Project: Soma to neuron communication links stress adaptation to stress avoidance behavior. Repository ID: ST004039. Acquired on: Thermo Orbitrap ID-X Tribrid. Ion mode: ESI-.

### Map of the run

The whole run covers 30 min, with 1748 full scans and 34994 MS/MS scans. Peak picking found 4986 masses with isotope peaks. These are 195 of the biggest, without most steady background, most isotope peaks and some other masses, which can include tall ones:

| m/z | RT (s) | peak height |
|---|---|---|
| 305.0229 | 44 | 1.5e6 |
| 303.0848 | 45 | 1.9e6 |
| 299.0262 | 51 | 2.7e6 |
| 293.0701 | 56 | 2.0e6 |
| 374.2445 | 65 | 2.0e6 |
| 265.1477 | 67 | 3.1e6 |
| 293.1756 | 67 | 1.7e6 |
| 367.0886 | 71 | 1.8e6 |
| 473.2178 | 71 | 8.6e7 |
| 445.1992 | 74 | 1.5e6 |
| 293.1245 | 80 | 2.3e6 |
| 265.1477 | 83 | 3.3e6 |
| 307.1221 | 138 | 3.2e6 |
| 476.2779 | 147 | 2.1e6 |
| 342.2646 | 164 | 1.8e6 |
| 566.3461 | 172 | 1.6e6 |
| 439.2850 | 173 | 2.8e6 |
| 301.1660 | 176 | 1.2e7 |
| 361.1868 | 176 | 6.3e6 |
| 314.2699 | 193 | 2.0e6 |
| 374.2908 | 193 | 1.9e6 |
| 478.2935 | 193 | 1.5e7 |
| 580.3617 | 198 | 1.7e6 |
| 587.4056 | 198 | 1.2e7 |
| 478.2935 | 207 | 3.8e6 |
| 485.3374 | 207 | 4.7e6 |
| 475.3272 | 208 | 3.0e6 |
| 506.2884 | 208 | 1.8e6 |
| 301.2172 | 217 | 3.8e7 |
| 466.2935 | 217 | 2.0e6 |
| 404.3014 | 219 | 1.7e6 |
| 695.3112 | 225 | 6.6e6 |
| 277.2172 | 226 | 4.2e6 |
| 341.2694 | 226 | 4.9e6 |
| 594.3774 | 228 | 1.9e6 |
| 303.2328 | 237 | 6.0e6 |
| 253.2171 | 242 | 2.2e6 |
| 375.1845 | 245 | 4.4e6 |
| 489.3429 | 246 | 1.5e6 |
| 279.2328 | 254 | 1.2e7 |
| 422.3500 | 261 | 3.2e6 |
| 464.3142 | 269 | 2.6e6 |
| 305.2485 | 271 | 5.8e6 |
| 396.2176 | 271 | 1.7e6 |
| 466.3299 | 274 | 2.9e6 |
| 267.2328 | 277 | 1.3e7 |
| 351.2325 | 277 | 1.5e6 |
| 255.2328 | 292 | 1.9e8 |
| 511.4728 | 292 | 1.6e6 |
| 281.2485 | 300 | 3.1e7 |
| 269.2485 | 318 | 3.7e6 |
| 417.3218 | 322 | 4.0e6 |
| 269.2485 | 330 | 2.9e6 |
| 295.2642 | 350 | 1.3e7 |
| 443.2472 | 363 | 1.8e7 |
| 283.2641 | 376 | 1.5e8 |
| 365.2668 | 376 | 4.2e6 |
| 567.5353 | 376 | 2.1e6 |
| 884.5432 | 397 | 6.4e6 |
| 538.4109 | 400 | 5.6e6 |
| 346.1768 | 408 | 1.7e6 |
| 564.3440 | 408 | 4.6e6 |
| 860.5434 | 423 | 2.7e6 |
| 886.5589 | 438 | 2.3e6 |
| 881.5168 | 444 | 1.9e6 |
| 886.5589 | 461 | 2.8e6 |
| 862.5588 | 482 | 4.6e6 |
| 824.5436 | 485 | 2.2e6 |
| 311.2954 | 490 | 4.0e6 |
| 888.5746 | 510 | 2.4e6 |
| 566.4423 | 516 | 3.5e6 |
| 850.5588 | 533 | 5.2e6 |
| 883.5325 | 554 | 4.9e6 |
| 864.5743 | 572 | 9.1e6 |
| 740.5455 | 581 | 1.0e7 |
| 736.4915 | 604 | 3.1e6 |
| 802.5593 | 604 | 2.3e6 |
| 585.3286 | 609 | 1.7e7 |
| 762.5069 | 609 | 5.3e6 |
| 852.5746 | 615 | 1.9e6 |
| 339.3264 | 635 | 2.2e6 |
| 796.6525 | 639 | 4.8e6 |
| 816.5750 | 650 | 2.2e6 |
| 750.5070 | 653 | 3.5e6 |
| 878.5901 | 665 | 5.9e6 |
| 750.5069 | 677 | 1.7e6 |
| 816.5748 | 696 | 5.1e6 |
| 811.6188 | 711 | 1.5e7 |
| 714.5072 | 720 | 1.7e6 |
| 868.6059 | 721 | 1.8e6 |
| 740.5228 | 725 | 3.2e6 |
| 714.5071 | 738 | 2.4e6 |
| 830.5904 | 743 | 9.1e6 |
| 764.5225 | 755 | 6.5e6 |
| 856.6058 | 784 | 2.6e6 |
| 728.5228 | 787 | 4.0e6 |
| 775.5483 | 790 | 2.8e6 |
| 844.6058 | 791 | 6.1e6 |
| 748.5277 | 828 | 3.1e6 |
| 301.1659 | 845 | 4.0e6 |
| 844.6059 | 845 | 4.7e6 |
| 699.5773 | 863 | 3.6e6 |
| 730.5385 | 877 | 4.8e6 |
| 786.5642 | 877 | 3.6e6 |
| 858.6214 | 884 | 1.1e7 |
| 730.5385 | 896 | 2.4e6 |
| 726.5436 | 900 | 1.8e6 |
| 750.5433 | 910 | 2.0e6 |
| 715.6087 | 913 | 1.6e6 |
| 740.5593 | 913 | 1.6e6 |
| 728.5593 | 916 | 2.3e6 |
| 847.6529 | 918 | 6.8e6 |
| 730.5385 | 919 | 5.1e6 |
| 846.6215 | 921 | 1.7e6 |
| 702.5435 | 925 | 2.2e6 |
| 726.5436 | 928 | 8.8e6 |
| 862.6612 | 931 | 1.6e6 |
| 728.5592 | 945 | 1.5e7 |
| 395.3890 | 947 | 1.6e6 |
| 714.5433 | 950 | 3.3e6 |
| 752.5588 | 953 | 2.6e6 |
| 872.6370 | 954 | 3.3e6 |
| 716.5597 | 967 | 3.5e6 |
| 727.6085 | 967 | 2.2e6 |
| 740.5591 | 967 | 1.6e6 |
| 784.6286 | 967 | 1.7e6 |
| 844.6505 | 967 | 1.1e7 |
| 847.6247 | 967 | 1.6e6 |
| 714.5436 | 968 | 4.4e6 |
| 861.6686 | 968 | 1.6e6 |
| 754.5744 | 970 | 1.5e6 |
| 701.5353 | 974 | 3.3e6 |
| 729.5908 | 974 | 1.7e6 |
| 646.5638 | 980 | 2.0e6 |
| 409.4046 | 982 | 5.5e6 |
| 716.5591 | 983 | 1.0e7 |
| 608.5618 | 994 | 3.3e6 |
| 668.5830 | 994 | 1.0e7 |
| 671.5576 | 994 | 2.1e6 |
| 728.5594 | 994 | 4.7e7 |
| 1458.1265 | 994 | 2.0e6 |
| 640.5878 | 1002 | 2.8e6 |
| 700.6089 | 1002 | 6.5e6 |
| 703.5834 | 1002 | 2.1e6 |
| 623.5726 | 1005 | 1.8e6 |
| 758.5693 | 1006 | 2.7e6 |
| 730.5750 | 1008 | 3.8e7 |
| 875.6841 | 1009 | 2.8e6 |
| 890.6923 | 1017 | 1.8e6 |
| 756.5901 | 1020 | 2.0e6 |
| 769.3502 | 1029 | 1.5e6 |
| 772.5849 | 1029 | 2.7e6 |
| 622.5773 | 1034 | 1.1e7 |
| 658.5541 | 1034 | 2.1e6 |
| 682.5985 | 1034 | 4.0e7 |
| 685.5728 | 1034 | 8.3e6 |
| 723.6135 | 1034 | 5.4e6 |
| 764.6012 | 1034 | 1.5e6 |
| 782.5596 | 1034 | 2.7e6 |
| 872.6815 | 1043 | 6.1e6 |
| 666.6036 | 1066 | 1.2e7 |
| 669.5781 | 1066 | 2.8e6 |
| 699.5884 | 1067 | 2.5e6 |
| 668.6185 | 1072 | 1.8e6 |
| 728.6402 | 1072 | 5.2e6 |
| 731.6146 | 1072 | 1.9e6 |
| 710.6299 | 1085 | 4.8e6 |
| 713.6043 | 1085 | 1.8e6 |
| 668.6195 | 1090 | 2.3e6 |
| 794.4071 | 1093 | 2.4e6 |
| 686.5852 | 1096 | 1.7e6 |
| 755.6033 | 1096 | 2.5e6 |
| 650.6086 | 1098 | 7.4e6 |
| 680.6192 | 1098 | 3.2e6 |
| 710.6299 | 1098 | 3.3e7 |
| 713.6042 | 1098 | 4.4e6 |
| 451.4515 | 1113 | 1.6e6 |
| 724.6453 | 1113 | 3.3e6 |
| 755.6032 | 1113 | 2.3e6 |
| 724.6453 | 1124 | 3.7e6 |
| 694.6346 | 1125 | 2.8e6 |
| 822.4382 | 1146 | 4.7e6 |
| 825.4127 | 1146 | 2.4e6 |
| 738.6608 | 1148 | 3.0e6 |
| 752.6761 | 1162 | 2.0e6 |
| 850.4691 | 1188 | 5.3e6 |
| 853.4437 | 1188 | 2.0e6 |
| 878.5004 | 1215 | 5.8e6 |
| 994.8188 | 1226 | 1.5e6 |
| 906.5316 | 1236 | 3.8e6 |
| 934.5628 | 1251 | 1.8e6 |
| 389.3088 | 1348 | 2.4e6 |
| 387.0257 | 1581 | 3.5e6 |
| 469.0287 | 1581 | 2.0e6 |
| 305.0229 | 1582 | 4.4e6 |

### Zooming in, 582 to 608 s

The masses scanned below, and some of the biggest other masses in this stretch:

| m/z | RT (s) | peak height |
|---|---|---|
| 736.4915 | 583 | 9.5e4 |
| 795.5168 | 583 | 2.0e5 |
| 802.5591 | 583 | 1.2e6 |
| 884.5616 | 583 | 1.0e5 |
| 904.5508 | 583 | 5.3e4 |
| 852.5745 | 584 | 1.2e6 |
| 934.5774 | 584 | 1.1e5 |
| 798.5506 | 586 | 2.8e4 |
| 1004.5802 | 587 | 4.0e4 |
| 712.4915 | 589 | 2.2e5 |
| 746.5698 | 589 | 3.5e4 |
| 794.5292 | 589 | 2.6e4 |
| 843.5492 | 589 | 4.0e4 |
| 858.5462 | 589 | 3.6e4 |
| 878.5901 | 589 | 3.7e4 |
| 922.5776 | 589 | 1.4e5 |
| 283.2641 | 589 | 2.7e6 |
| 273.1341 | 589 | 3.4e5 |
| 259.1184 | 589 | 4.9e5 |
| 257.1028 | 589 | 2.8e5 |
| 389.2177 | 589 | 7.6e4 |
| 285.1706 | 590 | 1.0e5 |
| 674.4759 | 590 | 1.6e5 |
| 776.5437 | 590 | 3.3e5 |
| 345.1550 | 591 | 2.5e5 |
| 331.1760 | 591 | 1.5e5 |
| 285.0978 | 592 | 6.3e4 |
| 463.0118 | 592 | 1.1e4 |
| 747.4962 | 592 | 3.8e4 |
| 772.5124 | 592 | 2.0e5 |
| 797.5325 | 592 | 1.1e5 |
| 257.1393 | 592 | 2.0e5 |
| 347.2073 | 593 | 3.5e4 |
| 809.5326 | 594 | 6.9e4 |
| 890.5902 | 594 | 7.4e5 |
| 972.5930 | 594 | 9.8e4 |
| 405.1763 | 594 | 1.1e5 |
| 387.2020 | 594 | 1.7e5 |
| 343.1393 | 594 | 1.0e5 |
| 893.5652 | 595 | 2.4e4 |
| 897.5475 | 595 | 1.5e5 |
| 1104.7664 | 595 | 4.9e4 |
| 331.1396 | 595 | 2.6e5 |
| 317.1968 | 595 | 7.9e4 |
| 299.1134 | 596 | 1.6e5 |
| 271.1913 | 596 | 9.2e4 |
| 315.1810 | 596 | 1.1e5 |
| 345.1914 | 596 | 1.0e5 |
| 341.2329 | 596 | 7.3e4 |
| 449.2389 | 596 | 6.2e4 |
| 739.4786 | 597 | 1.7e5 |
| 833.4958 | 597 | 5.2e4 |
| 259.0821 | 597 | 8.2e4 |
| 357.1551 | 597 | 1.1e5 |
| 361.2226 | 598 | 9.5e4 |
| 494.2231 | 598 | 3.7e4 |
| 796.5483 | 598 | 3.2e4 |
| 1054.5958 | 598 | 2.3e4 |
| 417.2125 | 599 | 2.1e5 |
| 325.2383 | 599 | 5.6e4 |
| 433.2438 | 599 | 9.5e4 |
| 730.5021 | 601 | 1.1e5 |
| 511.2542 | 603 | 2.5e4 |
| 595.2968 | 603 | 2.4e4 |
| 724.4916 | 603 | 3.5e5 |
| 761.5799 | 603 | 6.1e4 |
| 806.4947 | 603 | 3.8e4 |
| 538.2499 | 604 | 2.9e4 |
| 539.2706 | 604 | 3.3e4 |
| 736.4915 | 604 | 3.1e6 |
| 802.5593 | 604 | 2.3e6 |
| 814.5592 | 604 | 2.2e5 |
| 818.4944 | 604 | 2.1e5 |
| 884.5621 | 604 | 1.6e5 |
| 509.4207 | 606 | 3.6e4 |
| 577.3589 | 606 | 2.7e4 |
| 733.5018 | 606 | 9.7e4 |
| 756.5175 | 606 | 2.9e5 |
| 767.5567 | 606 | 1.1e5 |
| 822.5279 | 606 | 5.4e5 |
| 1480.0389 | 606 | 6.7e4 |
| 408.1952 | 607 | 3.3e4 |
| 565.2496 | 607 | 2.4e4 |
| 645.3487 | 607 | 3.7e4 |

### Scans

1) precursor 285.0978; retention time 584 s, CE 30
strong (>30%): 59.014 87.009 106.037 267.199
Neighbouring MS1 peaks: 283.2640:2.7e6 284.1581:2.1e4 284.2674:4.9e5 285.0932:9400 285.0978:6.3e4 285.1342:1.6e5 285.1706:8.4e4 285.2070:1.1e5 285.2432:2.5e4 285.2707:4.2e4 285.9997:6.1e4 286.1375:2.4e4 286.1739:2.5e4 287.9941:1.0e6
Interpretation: The ion is C13H17O7-.
Assigned peaks:
- 59.014 C2H3O2-
- 87.009 C3H3O3-

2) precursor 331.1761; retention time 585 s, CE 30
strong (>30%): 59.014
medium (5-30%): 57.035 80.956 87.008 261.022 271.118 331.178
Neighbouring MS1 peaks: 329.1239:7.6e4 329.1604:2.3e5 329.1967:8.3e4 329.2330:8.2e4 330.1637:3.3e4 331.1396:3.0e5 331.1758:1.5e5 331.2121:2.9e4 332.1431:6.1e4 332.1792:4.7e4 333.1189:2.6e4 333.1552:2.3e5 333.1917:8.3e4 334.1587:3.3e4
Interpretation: The ion is C16H27O7-.
Assigned peaks:
- 57.035 C3H5O-
- 59.014 C2H3O2-
- 87.008 C3H3O3-
- 271.118 C13H19O6-
- 331.178 C16H27O7- precursor

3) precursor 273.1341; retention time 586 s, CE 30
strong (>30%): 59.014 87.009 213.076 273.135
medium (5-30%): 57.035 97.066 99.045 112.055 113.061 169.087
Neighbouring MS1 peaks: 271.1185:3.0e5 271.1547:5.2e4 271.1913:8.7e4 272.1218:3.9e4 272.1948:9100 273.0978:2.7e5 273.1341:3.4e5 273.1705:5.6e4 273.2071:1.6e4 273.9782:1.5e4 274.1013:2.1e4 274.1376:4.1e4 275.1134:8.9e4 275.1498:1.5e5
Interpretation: The ion is C13H21O6-.
Assigned peaks:
- 57.035 C3H5O-
- 59.014 C2H3O2-
- 87.009 C3H3O3-
- 97.066 C6H9O-
- 99.045 C5H7O2-
- 113.061 C6H9O2-
- 169.087 C9H13O3-
- 213.076 C10H13O5-
- 273.135 C13H21O6- precursor

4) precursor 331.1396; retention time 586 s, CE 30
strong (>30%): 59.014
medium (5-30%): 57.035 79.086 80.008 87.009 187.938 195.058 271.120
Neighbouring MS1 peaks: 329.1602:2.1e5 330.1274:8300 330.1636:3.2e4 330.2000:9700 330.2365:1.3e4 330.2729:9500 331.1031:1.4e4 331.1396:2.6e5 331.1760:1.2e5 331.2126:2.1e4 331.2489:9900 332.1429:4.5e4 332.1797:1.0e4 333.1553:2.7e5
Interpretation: The ion is C15H23O8-.
Assigned peaks:
- 57.035 C3H5O-
- 59.014 C2H3O2-
- 87.009 C3H3O3-

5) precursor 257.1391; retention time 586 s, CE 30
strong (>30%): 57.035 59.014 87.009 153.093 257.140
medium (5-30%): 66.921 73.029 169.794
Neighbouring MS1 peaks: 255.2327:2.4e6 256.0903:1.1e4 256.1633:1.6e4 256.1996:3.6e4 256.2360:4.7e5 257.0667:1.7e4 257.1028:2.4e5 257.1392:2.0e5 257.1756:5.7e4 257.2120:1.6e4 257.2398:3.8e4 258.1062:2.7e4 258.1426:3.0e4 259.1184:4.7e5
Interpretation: The ion is C13H21O5-.
Assigned peaks:
- 57.035 C3H5O-
- 59.014 C2H3O2-
- 73.029 C3H5O2-
- 87.009 C3H3O3-
- 153.093 C9H13O2-
- 257.140 C13H21O5- precursor

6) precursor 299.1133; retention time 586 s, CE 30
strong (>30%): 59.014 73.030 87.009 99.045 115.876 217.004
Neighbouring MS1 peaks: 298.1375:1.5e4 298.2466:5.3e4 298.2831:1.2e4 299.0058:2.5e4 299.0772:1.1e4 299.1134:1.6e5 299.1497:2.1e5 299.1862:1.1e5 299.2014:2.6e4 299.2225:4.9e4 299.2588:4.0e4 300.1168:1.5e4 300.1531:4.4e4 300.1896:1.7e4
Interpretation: Best ion formula, uncertain: C14H19O7-. The spectrum may be mixed.
Assigned peaks:
- 59.014 C2H3O2-
- 73.030 C3H5O2-
- 87.009 C3H3O3-
- 99.045 C5H7O2-

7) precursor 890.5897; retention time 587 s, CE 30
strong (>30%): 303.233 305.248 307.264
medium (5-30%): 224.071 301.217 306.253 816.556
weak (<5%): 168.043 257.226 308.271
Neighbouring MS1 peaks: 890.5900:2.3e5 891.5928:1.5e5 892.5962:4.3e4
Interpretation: Lipid: PC 40:7 (C48H82NO8P, [M+CH3COO]-).
Assigned peaks:
- 168.043 C4H11NO4P-
- 224.071 C14H10NO2-
- 301.217 C20H29O2-
- 303.233 C20H31O2-
- 305.248 C20H33O2-
- 307.264 C20H35O2-
- 816.556 C47H79NO8P-

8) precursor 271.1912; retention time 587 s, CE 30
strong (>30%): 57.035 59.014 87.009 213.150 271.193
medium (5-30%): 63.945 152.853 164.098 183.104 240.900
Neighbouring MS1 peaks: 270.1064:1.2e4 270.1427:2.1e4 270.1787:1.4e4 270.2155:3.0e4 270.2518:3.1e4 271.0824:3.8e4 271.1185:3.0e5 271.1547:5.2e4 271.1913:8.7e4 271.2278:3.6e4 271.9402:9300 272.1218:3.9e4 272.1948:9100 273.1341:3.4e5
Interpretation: The ion is C15H27O4-. A better scan would help confirm this. The spectrum may be mixed.
Assigned peaks:
- 57.035 C3H5O-
- 59.014 C2H3O2-
- 87.009 C3H3O3-
- 213.150 C12H21O3-
- 271.193 C15H27O4- precursor

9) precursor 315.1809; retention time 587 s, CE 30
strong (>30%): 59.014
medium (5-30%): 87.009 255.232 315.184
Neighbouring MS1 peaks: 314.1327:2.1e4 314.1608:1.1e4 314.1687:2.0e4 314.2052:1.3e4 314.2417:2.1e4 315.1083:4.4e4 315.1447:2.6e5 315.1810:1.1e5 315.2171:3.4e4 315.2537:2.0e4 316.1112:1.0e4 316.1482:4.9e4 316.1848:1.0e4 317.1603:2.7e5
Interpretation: Best ion formula, uncertain: C16H27O6-. The spectrum may be mixed.
Assigned peaks:
- 59.014 C2H3O2-
- 87.009 C3H3O3-
- 315.184 C16H27O6- precursor

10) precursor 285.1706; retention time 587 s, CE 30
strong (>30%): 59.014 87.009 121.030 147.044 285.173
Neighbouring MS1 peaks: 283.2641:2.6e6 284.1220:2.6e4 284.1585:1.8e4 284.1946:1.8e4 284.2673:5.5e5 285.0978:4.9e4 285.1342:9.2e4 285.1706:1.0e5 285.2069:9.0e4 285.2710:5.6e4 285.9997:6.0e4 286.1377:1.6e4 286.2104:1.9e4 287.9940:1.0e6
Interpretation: Best ion formula, uncertain: C15H25O5-. The spectrum may be mixed.
Assigned peaks:
- 59.014 C2H3O2-
- 87.009 C3H3O3-
- 121.030 C7H5O2-
- 147.044 C9H7O2-
- 285.173 C15H25O5- precursor

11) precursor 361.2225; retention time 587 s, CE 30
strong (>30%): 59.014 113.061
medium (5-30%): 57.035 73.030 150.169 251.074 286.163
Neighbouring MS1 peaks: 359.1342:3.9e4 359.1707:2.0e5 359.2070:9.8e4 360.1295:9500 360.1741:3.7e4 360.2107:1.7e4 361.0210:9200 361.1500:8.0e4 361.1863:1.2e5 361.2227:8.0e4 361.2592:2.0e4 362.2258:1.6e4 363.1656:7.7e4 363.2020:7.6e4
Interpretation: The ion is C18H33O7-.
Assigned peaks:
- 57.035 C3H5O-
- 59.014 C2H3O2-
- 73.030 C3H5O2-
- 113.061 C6H9O2-

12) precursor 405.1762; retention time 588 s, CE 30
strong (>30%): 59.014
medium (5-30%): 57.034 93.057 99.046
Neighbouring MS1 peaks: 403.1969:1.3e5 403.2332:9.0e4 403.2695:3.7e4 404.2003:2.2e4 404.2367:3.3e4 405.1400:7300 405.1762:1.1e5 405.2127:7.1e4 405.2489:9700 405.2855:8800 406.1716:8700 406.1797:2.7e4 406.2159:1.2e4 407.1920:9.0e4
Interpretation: The ion is C18H29O10-.
Assigned peaks:
- 57.034 C3H5O-
- 59.014 C2H3O2-
- 99.046 C5H7O2-

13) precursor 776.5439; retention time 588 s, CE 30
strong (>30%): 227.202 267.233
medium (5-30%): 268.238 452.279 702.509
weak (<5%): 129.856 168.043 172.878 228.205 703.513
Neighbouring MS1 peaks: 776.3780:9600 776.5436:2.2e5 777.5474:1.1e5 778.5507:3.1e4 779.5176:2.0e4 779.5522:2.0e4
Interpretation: [M+CH3COO]- of PC 14:0_17:1, C39H76NO8P (rule-based lipid annotation).
Assigned peaks:
- 227.202 C14H27O2-
- 267.233 C17H31O2-
- 452.279 C21H43NO7P-
- 702.509 C38H73NO8P-

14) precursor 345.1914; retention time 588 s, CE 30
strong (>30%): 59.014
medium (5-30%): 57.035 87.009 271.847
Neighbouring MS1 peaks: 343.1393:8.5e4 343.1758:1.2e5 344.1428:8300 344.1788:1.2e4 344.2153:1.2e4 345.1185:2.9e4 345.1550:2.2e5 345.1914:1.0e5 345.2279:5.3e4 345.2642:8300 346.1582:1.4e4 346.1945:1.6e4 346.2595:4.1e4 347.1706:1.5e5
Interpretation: The ion is C17H29O7-.
Assigned peaks:
- 57.035 C3H5O-
- 59.014 C2H3O2-
- 87.009 C3H3O3-

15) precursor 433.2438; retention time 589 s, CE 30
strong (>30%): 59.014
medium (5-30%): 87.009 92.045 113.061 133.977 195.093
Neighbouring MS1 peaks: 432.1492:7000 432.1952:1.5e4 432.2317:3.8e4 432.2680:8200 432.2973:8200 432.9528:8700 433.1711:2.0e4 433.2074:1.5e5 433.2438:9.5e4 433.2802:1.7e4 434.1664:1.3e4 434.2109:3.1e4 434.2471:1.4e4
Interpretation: The ion is C21H37O9-. This ion alone may not settle the call.
Assigned peaks:
- 59.014 C2H3O2-
- 87.009 C3H3O3-
- 113.061 C6H9O2-

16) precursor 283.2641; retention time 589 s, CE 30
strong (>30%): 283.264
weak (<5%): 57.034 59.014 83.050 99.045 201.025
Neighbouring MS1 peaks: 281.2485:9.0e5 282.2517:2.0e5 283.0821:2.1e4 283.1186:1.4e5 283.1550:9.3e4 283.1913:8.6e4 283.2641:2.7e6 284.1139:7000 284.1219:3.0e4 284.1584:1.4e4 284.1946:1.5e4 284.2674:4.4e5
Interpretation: The ion is C18H35O2-. Class: Fatty Acyls. Possibly formed in the source.
Assigned peaks:
- 57.034 C3H5O-
- 59.014 C2H3O2-
- 83.050 C5H7O-
- 99.045 C5H7O2-
- 283.264 C18H35O2- precursor

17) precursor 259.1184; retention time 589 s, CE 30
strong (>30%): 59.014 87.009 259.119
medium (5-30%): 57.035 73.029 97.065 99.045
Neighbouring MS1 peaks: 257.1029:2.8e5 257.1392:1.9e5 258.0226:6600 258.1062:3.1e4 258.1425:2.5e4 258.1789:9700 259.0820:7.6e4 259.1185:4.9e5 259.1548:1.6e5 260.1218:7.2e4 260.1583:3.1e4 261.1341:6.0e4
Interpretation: The ion is C12H19O6-.
Assigned peaks:
- 57.035 C3H5O-
- 59.014 C2H3O2-
- 73.029 C3H5O2-
- 87.009 C3H3O3-
- 97.065 C6H9O-
- 99.045 C5H7O2-
- 259.119 C12H19O6- precursor

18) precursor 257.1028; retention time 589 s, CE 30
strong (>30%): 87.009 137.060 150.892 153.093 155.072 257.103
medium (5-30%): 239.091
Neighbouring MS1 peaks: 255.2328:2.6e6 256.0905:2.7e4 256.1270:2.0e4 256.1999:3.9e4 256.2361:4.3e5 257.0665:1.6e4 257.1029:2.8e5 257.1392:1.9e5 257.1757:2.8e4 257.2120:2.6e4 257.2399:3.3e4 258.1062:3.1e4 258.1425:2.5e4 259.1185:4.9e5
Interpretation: The ion is C12H17O6-.
Assigned peaks:
- 87.009 C3H3O3-
- 137.060 C8H9O2-
- 153.093 C9H13O2-
- 155.072 C8H11O3-
- 257.103 C12H17O6- precursor

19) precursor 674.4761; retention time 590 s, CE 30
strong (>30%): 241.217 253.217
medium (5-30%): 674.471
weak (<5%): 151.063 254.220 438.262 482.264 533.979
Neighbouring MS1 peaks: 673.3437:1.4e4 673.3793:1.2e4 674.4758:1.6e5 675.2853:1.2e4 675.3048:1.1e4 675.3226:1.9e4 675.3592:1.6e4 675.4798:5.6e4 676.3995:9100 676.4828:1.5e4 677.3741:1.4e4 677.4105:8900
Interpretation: Likely formula C36H70NO8P ([M-H]-, ion C36H69NO8P-). Class: Glycerophospholipids.
Assigned peaks:
- 241.217 C15H29O2-
- 253.217 C16H29O2-
- 438.262 C20H41NO7P-
- 674.471 C36H69NO8P- precursor

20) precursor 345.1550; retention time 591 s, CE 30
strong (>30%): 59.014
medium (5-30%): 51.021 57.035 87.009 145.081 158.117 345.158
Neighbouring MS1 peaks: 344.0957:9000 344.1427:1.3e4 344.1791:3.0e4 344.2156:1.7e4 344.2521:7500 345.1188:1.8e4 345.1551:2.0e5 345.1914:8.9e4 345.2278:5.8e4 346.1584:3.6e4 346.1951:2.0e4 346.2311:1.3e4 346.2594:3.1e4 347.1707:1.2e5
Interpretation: The ion is C16H25O8-.
Assigned peaks:
- 57.035 C3H5O-
- 59.014 C2H3O2-
- 87.009 C3H3O3-
- 345.158 C16H25O8- precursor

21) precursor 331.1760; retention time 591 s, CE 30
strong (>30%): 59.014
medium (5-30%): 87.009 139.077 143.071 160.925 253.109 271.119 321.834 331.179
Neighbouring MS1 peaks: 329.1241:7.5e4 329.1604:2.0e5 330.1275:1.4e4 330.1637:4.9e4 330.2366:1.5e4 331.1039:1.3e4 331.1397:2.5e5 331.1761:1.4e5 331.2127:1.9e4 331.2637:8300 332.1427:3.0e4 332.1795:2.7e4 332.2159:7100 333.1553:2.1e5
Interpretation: The ion is C16H27O7-.
Assigned peaks:
- 59.014 C2H3O2-
- 87.009 C3H3O3-
- 139.077 C8H11O2-
- 143.071 C7H11O3-
- 271.119 C13H19O6-
- 331.179 C16H27O7- precursor

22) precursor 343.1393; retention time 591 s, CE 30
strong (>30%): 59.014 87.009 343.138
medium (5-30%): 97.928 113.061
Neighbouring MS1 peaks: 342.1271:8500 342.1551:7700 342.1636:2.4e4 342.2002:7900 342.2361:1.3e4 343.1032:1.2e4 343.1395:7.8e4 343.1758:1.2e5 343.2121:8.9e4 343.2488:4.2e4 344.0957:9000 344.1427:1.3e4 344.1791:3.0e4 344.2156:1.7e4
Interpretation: The ion is C16H23O8-.
Assigned peaks:
- 59.014 C2H3O2-
- 87.009 C3H3O3-
- 113.061 C6H9O2-
- 343.138 C16H23O8- precursor

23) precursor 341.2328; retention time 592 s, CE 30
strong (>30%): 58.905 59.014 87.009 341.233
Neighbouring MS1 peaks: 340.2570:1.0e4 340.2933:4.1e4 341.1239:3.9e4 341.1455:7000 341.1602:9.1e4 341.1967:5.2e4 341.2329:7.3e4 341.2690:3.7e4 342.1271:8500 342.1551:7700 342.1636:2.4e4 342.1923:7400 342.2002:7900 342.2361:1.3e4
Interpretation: The ion is C19H33O5-.
Assigned peaks:
- 59.014 C2H3O2-
- 87.009 C3H3O3-
- 341.233 C19H33O5- precursor

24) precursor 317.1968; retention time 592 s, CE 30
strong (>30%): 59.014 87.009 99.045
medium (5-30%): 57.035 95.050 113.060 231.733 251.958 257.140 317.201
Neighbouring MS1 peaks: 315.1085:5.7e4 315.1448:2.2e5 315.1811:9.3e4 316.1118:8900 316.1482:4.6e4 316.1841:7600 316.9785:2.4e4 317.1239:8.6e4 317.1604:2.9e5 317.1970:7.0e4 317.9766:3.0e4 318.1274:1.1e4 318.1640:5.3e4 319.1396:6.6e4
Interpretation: The ion is C16H29O6-.
Assigned peaks:
- 57.035 C3H5O-
- 59.014 C2H3O2-
- 87.009 C3H3O3-
- 95.050 C6H7O-
- 99.045 C5H7O2-
- 113.060 C6H9O2-
- 257.140 C13H21O5-

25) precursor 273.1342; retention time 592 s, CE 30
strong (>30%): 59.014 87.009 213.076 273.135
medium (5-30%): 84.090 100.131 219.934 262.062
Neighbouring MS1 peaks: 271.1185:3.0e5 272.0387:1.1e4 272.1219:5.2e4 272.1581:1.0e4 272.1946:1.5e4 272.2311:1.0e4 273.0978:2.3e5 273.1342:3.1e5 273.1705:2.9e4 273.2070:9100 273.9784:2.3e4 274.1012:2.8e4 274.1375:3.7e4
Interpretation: The ion is C13H21O6-.
Assigned peaks:
- 59.014 C2H3O2-
- 87.009 C3H3O3-
- 213.076 C10H13O5-
- 273.135 C13H21O6- precursor

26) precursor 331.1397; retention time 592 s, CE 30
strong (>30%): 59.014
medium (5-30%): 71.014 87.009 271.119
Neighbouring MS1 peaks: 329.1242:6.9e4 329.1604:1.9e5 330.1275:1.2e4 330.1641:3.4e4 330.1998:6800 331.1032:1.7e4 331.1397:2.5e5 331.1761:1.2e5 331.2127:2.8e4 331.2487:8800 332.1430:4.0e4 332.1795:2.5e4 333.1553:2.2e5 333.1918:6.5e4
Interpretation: The ion is C15H23O8-.
Assigned peaks:
- 59.014 C2H3O2-
- 71.014 C3H3O2-
- 87.009 C3H3O3-
- 271.119 C13H19O6-

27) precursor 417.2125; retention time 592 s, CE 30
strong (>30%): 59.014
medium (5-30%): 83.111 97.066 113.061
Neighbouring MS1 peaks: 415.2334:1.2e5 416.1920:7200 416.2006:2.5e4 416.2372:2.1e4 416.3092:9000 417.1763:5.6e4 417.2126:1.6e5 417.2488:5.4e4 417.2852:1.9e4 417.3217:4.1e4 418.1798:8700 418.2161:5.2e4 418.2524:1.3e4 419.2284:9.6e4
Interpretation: The ion is C20H33O9-.
Assigned peaks:
- 59.014 C2H3O2-
- 97.066 C6H9O-
- 113.061 C6H9O2-

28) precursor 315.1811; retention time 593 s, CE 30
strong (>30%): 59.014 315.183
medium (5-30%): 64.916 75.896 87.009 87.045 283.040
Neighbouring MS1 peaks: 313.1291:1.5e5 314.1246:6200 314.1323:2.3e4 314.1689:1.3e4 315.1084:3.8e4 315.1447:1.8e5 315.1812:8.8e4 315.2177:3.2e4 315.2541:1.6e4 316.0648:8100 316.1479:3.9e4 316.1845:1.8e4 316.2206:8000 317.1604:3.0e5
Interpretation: The ion is C16H27O6-.
Assigned peaks:
- 59.014 C2H3O2-
- 87.009 C3H3O3-
- 87.045 C4H7O2-
- 315.183 C16H27O6- precursor

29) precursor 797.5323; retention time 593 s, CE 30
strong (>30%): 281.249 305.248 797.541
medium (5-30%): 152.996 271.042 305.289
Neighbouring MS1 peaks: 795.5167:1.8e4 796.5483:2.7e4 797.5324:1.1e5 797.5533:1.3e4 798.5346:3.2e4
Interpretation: phosphatidylglycerol (or its isomer BMP); PG 18:1_20:3; C44H79O10P; [M-H]-.
Assigned peaks:
- 152.996 C3H6O5P-
- 281.249 C18H33O2-
- 305.248 C20H33O2-
- 797.541 C44H78O10P- precursor

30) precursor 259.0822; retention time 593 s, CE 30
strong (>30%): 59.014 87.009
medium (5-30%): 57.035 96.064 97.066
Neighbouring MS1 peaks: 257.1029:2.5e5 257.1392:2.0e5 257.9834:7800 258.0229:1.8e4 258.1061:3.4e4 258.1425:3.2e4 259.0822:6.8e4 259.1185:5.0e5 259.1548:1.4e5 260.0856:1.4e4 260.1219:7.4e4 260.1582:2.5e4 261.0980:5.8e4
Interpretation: The ion is C11H15O7-.
Assigned peaks:
- 57.035 C3H5O-
- 59.014 C2H3O2-
- 87.009 C3H3O3-
- 97.066 C6H9O-

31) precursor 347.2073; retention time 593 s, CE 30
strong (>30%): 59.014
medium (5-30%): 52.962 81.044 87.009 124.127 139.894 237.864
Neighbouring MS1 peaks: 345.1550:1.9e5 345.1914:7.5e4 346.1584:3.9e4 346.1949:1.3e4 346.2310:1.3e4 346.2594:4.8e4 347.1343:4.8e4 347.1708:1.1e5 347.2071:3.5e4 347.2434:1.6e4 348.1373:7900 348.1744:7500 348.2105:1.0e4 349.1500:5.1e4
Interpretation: The ion is C17H31O7-. This ion alone may not settle the call.
Assigned peaks:
- 59.014 C2H3O2-
- 87.009 C3H3O3-

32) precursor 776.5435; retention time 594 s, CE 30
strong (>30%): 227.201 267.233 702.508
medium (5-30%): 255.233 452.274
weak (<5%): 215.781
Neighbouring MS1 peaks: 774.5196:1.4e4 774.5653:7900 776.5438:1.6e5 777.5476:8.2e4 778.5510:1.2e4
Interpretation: phosphatidylcholine; PC 14:0_17:1; C39H76NO8P; [M+CH3COO]-.
Assigned peaks:
- 255.233 C16H31O2-
- 267.233 C17H31O2-
- 702.508 C38H73NO8P-

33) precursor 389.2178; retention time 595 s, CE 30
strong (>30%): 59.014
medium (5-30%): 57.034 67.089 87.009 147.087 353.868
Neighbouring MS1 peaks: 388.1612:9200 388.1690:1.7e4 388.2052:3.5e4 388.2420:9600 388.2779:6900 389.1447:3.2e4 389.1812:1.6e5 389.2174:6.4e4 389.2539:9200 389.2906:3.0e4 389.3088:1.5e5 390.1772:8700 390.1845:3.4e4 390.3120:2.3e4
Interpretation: The ion is C19H33O8-.
Assigned peaks:
- 57.034 C3H5O-
- 59.014 C2H3O2-
- 87.009 C3H3O3-

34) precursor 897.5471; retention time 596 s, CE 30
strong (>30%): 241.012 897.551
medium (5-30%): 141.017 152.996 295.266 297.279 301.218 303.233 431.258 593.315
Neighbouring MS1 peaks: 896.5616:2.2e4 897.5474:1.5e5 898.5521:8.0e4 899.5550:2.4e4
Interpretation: Fragments are those of a phosphatidylinositol. Mass fits PI 39:5, C48H83O13P, as [M-H]-.
Assigned peaks:
- 152.996 C3H6O5P-
- 241.012 C6H10O8P-
- 297.279 C19H37O2-
- 303.233 C20H31O2-
- 431.258 C22H40O6P-
- 897.551 C48H82O13P- precursor

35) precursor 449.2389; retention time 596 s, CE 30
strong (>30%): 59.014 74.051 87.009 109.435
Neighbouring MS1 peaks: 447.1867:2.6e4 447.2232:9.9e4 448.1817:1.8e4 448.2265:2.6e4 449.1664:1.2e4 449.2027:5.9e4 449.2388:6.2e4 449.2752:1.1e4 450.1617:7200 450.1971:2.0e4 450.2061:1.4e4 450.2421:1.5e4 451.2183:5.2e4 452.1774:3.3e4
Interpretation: Best ion formula, uncertain: C21H37O10-. This ion alone may not settle the call. The spectrum may be mixed.
Assigned peaks:
- 59.014 C2H3O2-
- 87.009 C3H3O3-

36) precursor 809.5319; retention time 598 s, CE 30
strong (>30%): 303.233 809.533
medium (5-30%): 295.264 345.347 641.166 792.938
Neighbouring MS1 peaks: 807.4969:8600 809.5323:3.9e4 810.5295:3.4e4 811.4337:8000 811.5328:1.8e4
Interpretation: Best ion formula, uncertain: C45H78O10P-.
Assigned peaks:
- 295.264 C19H35O2-
- 303.233 C20H31O2-
- 809.533 C45H78O10P- precursor

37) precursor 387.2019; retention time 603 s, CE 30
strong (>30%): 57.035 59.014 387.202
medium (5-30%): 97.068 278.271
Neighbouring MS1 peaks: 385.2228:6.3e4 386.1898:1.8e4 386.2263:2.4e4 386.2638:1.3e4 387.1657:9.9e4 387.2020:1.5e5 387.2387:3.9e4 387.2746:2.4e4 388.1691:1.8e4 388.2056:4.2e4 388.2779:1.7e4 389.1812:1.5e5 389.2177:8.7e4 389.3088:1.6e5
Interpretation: The ion is C19H31O8-.
Assigned peaks:
- 57.035 C3H5O-
- 59.014 C2H3O2-
- 387.202 C19H31O8- precursor

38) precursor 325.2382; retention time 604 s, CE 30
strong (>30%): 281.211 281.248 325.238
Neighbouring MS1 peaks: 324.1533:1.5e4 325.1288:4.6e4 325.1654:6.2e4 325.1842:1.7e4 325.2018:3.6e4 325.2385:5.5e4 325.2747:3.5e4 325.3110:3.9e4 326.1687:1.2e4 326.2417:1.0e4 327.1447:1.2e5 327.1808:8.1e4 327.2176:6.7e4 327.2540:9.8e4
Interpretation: The ion is C19H33O4-.
Assigned peaks:
- 281.211 C17H29O3-
- 281.248 C18H33O2-
- 325.238 C19H33O4- precursor

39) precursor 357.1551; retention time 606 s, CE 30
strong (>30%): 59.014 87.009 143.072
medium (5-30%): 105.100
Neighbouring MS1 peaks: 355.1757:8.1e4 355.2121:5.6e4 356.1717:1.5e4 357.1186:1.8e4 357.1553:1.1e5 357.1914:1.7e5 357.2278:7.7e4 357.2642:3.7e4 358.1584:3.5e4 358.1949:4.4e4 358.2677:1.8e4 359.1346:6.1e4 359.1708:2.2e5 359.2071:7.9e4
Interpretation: The ion is C17H25O8-.
Assigned peaks:
- 59.014 C2H3O2-
- 87.009 C3H3O3-
- 143.072 C7H11O3-

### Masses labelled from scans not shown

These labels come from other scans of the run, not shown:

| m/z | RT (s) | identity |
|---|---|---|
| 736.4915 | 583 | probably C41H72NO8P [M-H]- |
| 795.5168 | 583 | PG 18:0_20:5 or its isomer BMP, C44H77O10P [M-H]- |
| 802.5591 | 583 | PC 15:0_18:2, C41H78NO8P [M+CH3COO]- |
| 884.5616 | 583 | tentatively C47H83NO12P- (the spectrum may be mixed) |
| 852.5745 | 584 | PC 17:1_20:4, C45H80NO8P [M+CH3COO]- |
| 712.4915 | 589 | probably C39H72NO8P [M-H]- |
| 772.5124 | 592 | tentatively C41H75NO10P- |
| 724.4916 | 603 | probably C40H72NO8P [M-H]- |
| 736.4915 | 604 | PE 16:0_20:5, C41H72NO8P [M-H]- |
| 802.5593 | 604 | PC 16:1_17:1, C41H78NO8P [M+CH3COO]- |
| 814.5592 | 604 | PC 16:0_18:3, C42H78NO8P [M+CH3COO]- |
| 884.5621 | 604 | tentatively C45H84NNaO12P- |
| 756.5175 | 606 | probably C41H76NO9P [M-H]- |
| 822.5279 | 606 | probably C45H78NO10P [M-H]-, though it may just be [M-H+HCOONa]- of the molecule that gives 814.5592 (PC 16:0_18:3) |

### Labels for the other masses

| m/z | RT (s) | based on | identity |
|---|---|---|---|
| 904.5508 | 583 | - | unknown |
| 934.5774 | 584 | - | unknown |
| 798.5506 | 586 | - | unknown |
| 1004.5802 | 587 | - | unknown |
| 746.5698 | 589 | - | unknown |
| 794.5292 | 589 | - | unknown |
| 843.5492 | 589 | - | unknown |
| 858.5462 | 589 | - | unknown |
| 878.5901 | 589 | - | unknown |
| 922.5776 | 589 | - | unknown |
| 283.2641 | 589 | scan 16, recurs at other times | C18H35O2- (perhaps background, or a peak's tail) |
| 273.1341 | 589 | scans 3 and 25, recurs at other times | C13H21O6- (perhaps background, or a peak's tail) |
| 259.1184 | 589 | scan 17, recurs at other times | C12H19O6- (perhaps background, or a peak's tail) |
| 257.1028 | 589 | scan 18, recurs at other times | C12H17O6- (perhaps background, or a peak's tail) |
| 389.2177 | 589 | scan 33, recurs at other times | C19H33O8- (perhaps background, or a peak's tail) |
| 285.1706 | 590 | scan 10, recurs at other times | tentatively C15H25O5- (the spectrum may be mixed) (perhaps background, or a peak's tail) |
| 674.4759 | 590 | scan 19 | probably C36H70NO8P [M-H]- |
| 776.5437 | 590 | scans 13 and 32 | PC 14:0_17:1, C39H76NO8P [M+CH3COO]- |
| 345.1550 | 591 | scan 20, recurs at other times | C16H25O8- (perhaps background, or a peak's tail) |
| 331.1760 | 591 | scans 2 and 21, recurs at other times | C16H27O7- (perhaps background, or a peak's tail) |
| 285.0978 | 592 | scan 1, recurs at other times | C13H17O7- (perhaps background, or a peak's tail) |
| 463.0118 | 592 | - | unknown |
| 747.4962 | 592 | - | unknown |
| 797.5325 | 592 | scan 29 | PG 18:1_20:3 or its isomer BMP, C44H79O10P [M-H]- |
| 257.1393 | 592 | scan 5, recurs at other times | C13H21O5- (perhaps background, or a peak's tail) |
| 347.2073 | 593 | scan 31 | probably C17H31O7- |
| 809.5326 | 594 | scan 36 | tentatively C45H78O10P- |
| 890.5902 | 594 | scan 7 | PC 40:7, C48H82NO8P [M+CH3COO]- |
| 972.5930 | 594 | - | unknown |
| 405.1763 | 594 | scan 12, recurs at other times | C18H29O10- (perhaps background, or a peak's tail) |
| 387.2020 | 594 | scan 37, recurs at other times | C19H31O8- (perhaps background, or a peak's tail) |
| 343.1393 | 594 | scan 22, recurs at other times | C16H23O8- (perhaps background, or a peak's tail) |
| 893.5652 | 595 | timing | probably [M+NO3]- of the molecule that gives 890.5902 (PC 40:7) |
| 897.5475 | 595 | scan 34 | PI 39:5, C48H83O13P [M-H]- |
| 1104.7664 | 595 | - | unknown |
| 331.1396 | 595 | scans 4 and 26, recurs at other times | C15H23O8- (perhaps background, or a peak's tail) |
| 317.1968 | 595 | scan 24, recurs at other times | C16H29O6- (perhaps background, or a peak's tail) |
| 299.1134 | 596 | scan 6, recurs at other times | tentatively C14H19O7- (the spectrum may be mixed) (perhaps background, or a peak's tail) |
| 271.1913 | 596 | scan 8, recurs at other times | probably C15H27O4- (the spectrum may be mixed) (perhaps background, or a peak's tail) |
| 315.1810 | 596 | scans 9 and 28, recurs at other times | tentatively C16H27O6- (the spectrum may be mixed) (perhaps background, or a peak's tail) |
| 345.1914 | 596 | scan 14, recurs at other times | C17H29O7- (perhaps background, or a peak's tail) |
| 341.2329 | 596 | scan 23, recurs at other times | C19H33O5- (perhaps background, or a peak's tail) |
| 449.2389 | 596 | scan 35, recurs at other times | tentatively C21H37O10- (the spectrum may be mixed) (perhaps background, or a peak's tail) |
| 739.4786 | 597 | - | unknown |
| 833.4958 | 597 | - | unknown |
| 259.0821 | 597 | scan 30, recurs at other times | C11H15O7- (perhaps background, or a peak's tail) |
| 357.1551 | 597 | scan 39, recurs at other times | C17H25O8- (perhaps background, or a peak's tail) |
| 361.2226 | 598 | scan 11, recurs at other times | C18H33O7- (perhaps background, or a peak's tail) |
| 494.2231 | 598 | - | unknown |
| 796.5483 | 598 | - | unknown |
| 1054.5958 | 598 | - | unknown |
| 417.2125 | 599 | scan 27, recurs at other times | C20H33O9- (perhaps background, or a peak's tail) |
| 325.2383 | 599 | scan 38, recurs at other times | C19H33O4- (perhaps background, or a peak's tail) |
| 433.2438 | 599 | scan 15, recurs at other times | probably C21H37O9- (perhaps background, or a peak's tail) |
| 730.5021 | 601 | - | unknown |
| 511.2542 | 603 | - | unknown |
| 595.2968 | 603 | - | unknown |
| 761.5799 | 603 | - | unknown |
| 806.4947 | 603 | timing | probably [M-H+CH3COONa]- of the molecule that gives 724.4916 (C40H72NO8P) |
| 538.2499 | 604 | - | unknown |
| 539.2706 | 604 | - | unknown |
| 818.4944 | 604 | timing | probably [M-H+CH3COONa]- of the molecule that gives 736.4915 (PE 16:0_20:5) |
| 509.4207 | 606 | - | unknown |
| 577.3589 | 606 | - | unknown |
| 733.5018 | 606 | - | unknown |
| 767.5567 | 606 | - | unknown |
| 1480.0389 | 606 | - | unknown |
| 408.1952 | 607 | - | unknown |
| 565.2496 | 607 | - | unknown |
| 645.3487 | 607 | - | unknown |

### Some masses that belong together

- At 594 s, 2 masses probably come from one molecule, PC 40:7 (C48H82NO8P): 890.5902 [M+CH3COO]- and 893.5652 [M+NO3]-.
- At 603 s, 2 masses probably come from one molecule, C40H72NO8P: 724.4916 [M-H]- and 806.4947 [M-H+CH3COONa]-.
- At 604 s, 2 masses probably come from one molecule, PE 16:0_20:5 (C41H72NO8P): 736.4915 [M-H]- and 818.4944 [M-H+CH3COONa]-.